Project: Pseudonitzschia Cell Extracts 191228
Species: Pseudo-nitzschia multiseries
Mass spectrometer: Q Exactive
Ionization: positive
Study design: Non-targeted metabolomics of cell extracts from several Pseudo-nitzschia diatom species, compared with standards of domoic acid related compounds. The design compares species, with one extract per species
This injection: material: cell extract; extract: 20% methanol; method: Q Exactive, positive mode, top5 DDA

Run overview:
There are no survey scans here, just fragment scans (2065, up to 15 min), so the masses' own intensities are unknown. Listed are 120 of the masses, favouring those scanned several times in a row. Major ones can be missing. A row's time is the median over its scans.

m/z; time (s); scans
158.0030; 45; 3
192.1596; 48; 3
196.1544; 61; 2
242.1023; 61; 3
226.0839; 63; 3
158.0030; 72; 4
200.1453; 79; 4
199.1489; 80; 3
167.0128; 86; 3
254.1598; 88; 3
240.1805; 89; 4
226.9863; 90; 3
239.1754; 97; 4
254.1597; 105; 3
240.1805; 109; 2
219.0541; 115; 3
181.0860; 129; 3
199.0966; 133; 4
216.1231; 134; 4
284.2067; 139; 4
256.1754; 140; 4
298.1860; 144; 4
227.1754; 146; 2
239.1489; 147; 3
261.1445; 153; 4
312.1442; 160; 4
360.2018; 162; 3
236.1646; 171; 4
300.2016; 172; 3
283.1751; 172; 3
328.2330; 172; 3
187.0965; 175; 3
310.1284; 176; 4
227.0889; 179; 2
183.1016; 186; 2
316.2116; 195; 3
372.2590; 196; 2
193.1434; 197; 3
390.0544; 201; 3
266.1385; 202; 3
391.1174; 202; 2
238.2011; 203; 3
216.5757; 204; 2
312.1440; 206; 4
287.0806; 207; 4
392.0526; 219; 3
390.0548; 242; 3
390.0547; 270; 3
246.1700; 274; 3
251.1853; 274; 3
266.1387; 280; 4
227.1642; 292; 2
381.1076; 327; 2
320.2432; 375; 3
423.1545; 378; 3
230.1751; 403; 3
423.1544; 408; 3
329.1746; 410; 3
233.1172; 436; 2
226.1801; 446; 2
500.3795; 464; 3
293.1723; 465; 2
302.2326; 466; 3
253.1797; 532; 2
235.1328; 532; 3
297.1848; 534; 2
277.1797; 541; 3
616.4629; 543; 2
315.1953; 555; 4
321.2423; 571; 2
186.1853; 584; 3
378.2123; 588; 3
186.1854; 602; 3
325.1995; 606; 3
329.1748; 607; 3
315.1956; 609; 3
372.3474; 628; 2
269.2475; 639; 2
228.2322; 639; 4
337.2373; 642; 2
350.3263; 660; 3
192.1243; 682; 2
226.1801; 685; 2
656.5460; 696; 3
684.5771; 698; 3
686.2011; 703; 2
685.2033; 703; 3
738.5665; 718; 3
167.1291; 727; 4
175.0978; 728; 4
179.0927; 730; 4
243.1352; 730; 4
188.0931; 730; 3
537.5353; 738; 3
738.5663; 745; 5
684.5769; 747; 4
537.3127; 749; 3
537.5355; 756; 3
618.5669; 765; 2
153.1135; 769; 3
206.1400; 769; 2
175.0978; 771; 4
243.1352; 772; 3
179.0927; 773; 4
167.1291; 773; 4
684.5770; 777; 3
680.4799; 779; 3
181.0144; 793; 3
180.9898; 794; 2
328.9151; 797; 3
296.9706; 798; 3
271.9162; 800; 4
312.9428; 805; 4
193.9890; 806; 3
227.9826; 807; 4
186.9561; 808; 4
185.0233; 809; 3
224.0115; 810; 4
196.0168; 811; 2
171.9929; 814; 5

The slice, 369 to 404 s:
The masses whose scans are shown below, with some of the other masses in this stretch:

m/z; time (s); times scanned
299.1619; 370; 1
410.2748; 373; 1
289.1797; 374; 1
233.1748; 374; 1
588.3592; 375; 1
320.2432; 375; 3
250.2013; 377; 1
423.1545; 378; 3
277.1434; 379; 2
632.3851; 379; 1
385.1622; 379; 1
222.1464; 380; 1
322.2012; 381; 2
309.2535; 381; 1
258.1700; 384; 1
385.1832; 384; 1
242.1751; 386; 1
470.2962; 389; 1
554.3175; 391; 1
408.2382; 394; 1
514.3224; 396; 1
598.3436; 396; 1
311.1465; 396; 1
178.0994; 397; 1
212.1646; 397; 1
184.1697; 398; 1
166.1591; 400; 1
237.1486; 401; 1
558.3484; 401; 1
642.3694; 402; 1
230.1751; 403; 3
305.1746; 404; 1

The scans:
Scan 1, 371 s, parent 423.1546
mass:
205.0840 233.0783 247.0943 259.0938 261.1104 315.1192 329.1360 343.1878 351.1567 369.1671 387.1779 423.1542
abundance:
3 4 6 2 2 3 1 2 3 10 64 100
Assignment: Neutral losses: HCl to 387.1779. Ion C20H29ClNaO6+, likely [M+Na]+ of C20H29ClO6; structure open. Confidence 0.88.

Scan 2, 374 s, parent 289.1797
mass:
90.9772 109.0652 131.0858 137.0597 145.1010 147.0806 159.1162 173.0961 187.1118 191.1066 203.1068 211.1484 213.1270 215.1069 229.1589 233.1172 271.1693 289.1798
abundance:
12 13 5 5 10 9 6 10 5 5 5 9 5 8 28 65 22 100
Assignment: Ion formula C18H25O3+; adduct and structure open. Confidence 0.99.

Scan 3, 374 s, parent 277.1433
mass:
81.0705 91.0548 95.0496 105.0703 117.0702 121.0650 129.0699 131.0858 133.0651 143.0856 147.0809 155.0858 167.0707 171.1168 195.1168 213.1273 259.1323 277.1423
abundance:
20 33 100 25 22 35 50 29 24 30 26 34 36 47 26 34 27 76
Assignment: Peaks explained: 213.1273 C15H17O+, 171.1168 C13H15+, 167.0707 C9H11O3+, 129.0699 C10H9+, 121.0650 C8H9O+, 95.0496 C6H7O+. Ion formula C16H21O4+; adduct and structure open. Confidence 1.00.

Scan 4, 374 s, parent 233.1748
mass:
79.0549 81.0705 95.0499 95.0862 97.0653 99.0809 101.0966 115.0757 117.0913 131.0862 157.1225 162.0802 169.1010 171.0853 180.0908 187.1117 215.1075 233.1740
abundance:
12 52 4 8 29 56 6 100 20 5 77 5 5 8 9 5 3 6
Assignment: Fragment formulas: 157.1225 C9H17O2+, 115.0757 C6H11O2+, 99.0809 C6H11O+. Ion formula C12H25O4+; adduct and structure open. Confidence 0.99.

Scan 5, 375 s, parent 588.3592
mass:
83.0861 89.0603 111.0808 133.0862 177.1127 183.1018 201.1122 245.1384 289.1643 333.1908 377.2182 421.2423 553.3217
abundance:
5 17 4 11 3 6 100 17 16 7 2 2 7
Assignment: Fragments: 245.1384 C12H21O5+, 201.1122 C10H17O4+. Ion C26H54NO13+, likely [M+NH4]+ of C26H50O13; structure open. Confidence 0.99. Class: Fatty Acyls.
Possible structures for C26H50O13 [M+NH4]+ (probability):
O=C(CCCCCCC(=O)OCCOCCOCCOCCOCCO)OCCOCCOCCOCCO (in silico) (19%)
none of these (81%)

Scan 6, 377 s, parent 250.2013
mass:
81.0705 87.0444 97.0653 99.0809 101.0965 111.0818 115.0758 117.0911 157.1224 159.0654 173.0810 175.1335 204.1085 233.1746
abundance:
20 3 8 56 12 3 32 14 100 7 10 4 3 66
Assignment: Peaks explained: 233.1746 C12H25O4+, 157.1224 C9H17O2+, 115.0758 C6H11O2+, 99.0809 C6H11O+. Ion C12H28NO4+, likely [M+NH4]+ of C12H24O4; structure open. Confidence 0.97.

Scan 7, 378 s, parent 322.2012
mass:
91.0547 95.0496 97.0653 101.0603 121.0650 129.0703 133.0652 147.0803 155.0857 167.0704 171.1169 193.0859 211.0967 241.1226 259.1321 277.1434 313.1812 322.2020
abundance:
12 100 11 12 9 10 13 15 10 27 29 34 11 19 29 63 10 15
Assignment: Fragment formulas: 277.1434 C16H21O4+, 95.0496 C6H7O+. Ion formula C18H28NO4+; adduct and structure open. Confidence 0.99.

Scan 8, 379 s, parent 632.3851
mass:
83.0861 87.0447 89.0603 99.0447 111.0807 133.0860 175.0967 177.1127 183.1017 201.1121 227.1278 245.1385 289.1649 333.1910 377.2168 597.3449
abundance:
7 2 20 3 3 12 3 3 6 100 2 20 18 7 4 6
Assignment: Assigned ions: 245.1385 C12H21O5+, 201.1121 C10H17O4+, 89.0603 C4H9O2+. Ion C28H58NO14+, likely [M+NH4]+ of C28H54O14; structure open. Confidence 0.99.
Possible structures for C28H54O14 [M+NH4]+ (probability):
O=C(CCCCCCC(=O)OCCOCCOCCOCCOCCO)OCCOCCOCCOCCOCCO (in silico) (13%)
O=C(O)CCCCCCC(=O)OCCOCCOCCOCCOCCOCCOCCOCCOCCOCCO (in silico) (6%)
none of these (81%)

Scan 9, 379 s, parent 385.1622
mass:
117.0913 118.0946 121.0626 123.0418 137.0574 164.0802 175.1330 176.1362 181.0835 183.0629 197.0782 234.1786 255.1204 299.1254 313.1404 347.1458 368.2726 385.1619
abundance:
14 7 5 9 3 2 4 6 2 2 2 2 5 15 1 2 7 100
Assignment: Fragments: 299.1254 C16H20NaO4+, 123.0418 C5H8NaO2+, 121.0626 C6H10NaO+, 117.0913 C6H13O2+. Ion C20H26NaO6+, likely [M+Na]+ of C20H26O6; structure open. Confidence 0.82.
Possible structures for C20H26O6 [M+Na]+ (probability):
C=C(C)C(=O)OC1CC2(C)CCC(OC)(O2)C(C)=CC2OC(=O)C(=C)C21 (31%)
none of these (69%)

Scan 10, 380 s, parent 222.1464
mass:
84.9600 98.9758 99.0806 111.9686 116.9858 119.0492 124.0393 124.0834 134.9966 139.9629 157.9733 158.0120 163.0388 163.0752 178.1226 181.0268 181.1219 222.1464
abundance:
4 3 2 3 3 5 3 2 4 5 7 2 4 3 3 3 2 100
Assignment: Ion formula C11H21NNaO2+; adduct and structure open. Another ion of the same compound would help confirm this.

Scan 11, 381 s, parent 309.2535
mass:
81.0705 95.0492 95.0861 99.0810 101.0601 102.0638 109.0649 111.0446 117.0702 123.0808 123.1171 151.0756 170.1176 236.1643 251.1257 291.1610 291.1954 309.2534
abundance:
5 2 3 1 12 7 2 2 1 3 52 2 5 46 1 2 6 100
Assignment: Assigned ions: 236.1643 C14H22NO2+, 123.1171 C9H15+, 101.0601 C5H9O2+, 81.0705 C6H9+. Ion C18H33N2O2+, likely [M+H]+ of C18H32N2O2; structure open. Confidence 0.92.

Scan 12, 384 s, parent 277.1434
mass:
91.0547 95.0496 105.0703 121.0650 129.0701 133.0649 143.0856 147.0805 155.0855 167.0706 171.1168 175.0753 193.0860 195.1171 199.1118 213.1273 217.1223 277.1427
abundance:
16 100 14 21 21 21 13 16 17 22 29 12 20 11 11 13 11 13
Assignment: Assigned product ions: 171.1168 C13H15+, 167.0706 C9H11O3+, 95.0496 C6H7O+. Ion formula C16H21O4+; adduct and structure open. Confidence 1.00.

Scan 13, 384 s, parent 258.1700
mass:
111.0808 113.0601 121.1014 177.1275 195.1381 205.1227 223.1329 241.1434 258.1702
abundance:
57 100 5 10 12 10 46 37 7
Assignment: Fragment formulas: 241.1434 C13H21O4+, 223.1329 C13H19O3+, 113.0601 C6H9O2+, 111.0808 C7H11O+. Ion C13H24NO4+, likely [M+NH4]+ of C13H20O4; structure open. Confidence 0.99.

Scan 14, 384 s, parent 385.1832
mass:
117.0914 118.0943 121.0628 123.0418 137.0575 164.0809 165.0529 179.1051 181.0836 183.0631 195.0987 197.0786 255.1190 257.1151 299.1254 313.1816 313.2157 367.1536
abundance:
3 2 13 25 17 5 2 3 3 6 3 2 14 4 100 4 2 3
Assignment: Tentative formulas, best first: C17H30NaO8+, score 0.31. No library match.

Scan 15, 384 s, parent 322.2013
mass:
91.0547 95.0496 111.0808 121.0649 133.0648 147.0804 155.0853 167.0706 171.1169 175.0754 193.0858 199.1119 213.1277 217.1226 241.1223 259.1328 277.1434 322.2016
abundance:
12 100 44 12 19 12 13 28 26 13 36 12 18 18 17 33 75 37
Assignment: Assigned ions: 277.1434 C16H21O4+, 259.1328 C16H19O3+, 193.0858 C11H13O3+, 167.0706 C9H11O3+, 111.0808 C7H11O+, 95.0496 C6H7O+. Ion formula C18H28NO4+; adduct and structure open. Confidence 0.99.

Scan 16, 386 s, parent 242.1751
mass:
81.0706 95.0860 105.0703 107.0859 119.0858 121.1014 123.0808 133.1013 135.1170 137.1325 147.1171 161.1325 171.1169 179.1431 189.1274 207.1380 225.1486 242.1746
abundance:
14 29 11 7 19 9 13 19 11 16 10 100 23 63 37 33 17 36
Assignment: Assigned ions: 179.1431 C12H19O+, 161.1325 C12H17+. Ion formula C13H24NO3+; adduct and structure open. Confidence 0.99.

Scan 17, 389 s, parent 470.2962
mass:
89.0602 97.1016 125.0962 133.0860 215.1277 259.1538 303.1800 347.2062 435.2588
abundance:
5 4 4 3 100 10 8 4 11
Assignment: Fragments: 215.1277 C11H19O4+, 125.0962 C8H13O+, 89.0602 C4H9O2+. Ion C21H44NO10+, likely [M+NH4]+ of C21H40O10; structure open. Confidence 0.98.
Possible structures for C21H40O10 [M+NH4]+ (probability):
O=C(O)CCCCCCCC(=O)OCCOCCOCCOCCOCCOCCO (in silico) (21%)
none of these (79%)

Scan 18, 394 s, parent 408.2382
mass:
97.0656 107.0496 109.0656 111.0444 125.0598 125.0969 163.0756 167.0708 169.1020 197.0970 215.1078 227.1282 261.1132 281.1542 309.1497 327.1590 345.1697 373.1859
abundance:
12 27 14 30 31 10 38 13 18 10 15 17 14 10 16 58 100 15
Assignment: Fragment formulas: 345.1697 C20H25O5+, 327.1590 C20H23O4+, 163.0756 C10H11O2+, 125.0598 C7H9O2+, 111.0444 C6H7O2+, 107.0496 C7H7O+. Ion formula probably C22H34NO6+. Confidence 0.86.

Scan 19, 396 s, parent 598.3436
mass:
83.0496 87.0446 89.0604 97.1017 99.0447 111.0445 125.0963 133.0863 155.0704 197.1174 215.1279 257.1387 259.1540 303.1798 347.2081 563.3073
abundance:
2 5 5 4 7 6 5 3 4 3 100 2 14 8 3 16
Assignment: Assigned product ions: 563.3073 C27H47O12+, 259.1540 C13H23O5+, 215.1279 C11H19O4+, 111.0445 C6H7O2+, 99.0447 C5H7O2+, 87.0446 C4H7O2+. Ion C27H52NO13+, likely [M+NH4]+ of C27H48O13; structure open. Confidence 0.96.

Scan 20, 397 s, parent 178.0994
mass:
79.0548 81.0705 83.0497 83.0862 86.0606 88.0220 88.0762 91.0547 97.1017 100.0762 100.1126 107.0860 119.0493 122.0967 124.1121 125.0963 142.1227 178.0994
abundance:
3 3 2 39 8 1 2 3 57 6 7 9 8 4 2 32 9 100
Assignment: Neutral losses: HCl to 142.1227. Assigned ions: 97.1017 C7H13+, 83.0862 C6H11+. [M+H]+ of C8H16ClNO; best candidate, uncertain: 8-chlorooctanamide, NC(=O)CCCCCCCCl. Confidence 0.64. Class: Fatty Acyls.
Possible structures for C8H16ClNO [M+H]+ (probability):
8-chlorooctanamide, NC(=O)CCCCCCCCl (64%)
none of these (36%)

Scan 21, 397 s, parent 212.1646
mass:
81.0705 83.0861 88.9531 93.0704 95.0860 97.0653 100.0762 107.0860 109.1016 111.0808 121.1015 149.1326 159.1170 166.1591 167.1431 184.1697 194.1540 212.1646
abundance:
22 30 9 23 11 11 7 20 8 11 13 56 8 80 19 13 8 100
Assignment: Fragment formulas: 166.1591 C11H20N+, 149.1326 C11H17+, 93.0704 C7H9+, 83.0861 C6H11+. Ion formula C12H22NO2+; adduct and structure open. Confidence 1.00.

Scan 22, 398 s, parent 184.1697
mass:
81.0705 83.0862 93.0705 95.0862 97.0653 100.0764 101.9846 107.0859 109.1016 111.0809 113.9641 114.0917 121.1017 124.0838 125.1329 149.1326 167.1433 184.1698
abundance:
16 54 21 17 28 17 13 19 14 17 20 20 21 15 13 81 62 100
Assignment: Assigned product ions: 167.1433 C11H19O+, 149.1326 C11H17+. Ion formula C11H22NO+; adduct and structure open. Confidence 1.00.

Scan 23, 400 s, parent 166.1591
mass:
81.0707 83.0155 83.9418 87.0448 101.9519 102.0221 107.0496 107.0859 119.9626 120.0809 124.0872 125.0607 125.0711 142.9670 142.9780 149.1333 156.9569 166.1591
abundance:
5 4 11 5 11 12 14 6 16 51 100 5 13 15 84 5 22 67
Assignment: Ion formula C11H20N+; adduct and structure open. Another ion of the same compound would help confirm this. Some main peaks are unassigned, so the spectrum may be mixed.

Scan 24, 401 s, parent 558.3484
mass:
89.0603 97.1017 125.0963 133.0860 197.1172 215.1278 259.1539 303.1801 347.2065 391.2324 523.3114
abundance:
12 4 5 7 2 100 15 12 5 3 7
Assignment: Fragments: 523.3114 C25H47O11+, 303.1801 C15H27O6+, 259.1539 C13H23O5+, 215.1278 C11H19O4+, 133.0860 C6H13O3+, 89.0603 C4H9O2+. Ion C25H52NO12+, likely [M+NH4]+ of C25H48O12; structure open. Confidence 1.00.
Possible structures for C25H48O12 [M+NH4]+ (probability):
O=C(O)CCCCCCCC(=O)OCCOCCOCCOCCOCCOCCOCCOCCO (in silico) (13%)
O=C(CCCCCCCC(=O)OCCOCCOCCOCCO)OCCOCCOCCOCCO (in silico) (9%)
none of these (78%)

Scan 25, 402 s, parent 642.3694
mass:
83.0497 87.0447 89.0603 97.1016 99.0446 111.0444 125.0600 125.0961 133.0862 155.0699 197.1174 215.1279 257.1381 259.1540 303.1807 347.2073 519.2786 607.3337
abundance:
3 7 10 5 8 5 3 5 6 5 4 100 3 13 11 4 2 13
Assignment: Neutral losses: H2O + NH3 to 607.3337. Assigned ions: 607.3337 C29H51O13+, 259.1540 C13H23O5+, 215.1279 C11H19O4+. Ion formula probably C29H56NO14+. Confidence 0.51.

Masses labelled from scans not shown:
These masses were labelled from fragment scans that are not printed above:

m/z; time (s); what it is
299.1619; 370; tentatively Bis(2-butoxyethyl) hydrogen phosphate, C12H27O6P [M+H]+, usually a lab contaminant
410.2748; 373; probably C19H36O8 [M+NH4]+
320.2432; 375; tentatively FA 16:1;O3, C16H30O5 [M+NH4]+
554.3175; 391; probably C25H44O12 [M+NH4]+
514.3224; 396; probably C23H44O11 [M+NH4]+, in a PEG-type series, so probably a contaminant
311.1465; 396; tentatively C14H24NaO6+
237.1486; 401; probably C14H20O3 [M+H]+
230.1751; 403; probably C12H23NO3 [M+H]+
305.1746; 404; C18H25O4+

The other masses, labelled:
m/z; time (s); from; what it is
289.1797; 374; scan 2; C18H25O3+
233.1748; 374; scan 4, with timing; probably [M+H]+ of the molecule that gives 250.2013 (C12H24O4)
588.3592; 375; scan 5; probably C26H50O13 [M+NH4]+, in a PEG-type series, so probably a contaminant
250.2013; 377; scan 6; probably C12H24O4 [M+NH4]+
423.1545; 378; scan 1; probably C20H29ClO6 [M+Na]+
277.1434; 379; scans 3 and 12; C16H21O4+
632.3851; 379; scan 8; probably C28H54O14 [M+NH4]+, in a PEG-type series, so probably a contaminant
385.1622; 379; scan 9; probably C20H26O6 [M+Na]+
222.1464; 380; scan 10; probably C11H21NNaO2+
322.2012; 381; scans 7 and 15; C18H28NO4+
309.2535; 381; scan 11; probably C18H32N2O2 [M+H]+
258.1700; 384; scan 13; probably C13H20O4 [M+NH4]+
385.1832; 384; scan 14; unknown
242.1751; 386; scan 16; C13H24NO3+
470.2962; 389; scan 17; probably C21H40O10 [M+NH4]+, in a PEG-type series, so probably a contaminant
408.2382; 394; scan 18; tentatively C22H34NO6+
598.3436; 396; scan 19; probably C27H48O13 [M+NH4]+
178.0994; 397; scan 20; tentatively 8-chlorooctanamide, C8H16ClNO [M+H]+
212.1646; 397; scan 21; C12H22NO2+
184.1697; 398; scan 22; C11H22NO+
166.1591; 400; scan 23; probably C11H20N+ (the spectrum may be mixed)
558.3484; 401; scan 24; probably C25H48O12 [M+NH4]+, in a PEG-type series, so probably a contaminant
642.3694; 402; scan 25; tentatively C29H56NO14+

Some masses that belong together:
- At 377 s, 2 masses probably come from one molecule, C12H24O4: 250.2013 [M+NH4]+ and 233.1748 [M+H]+.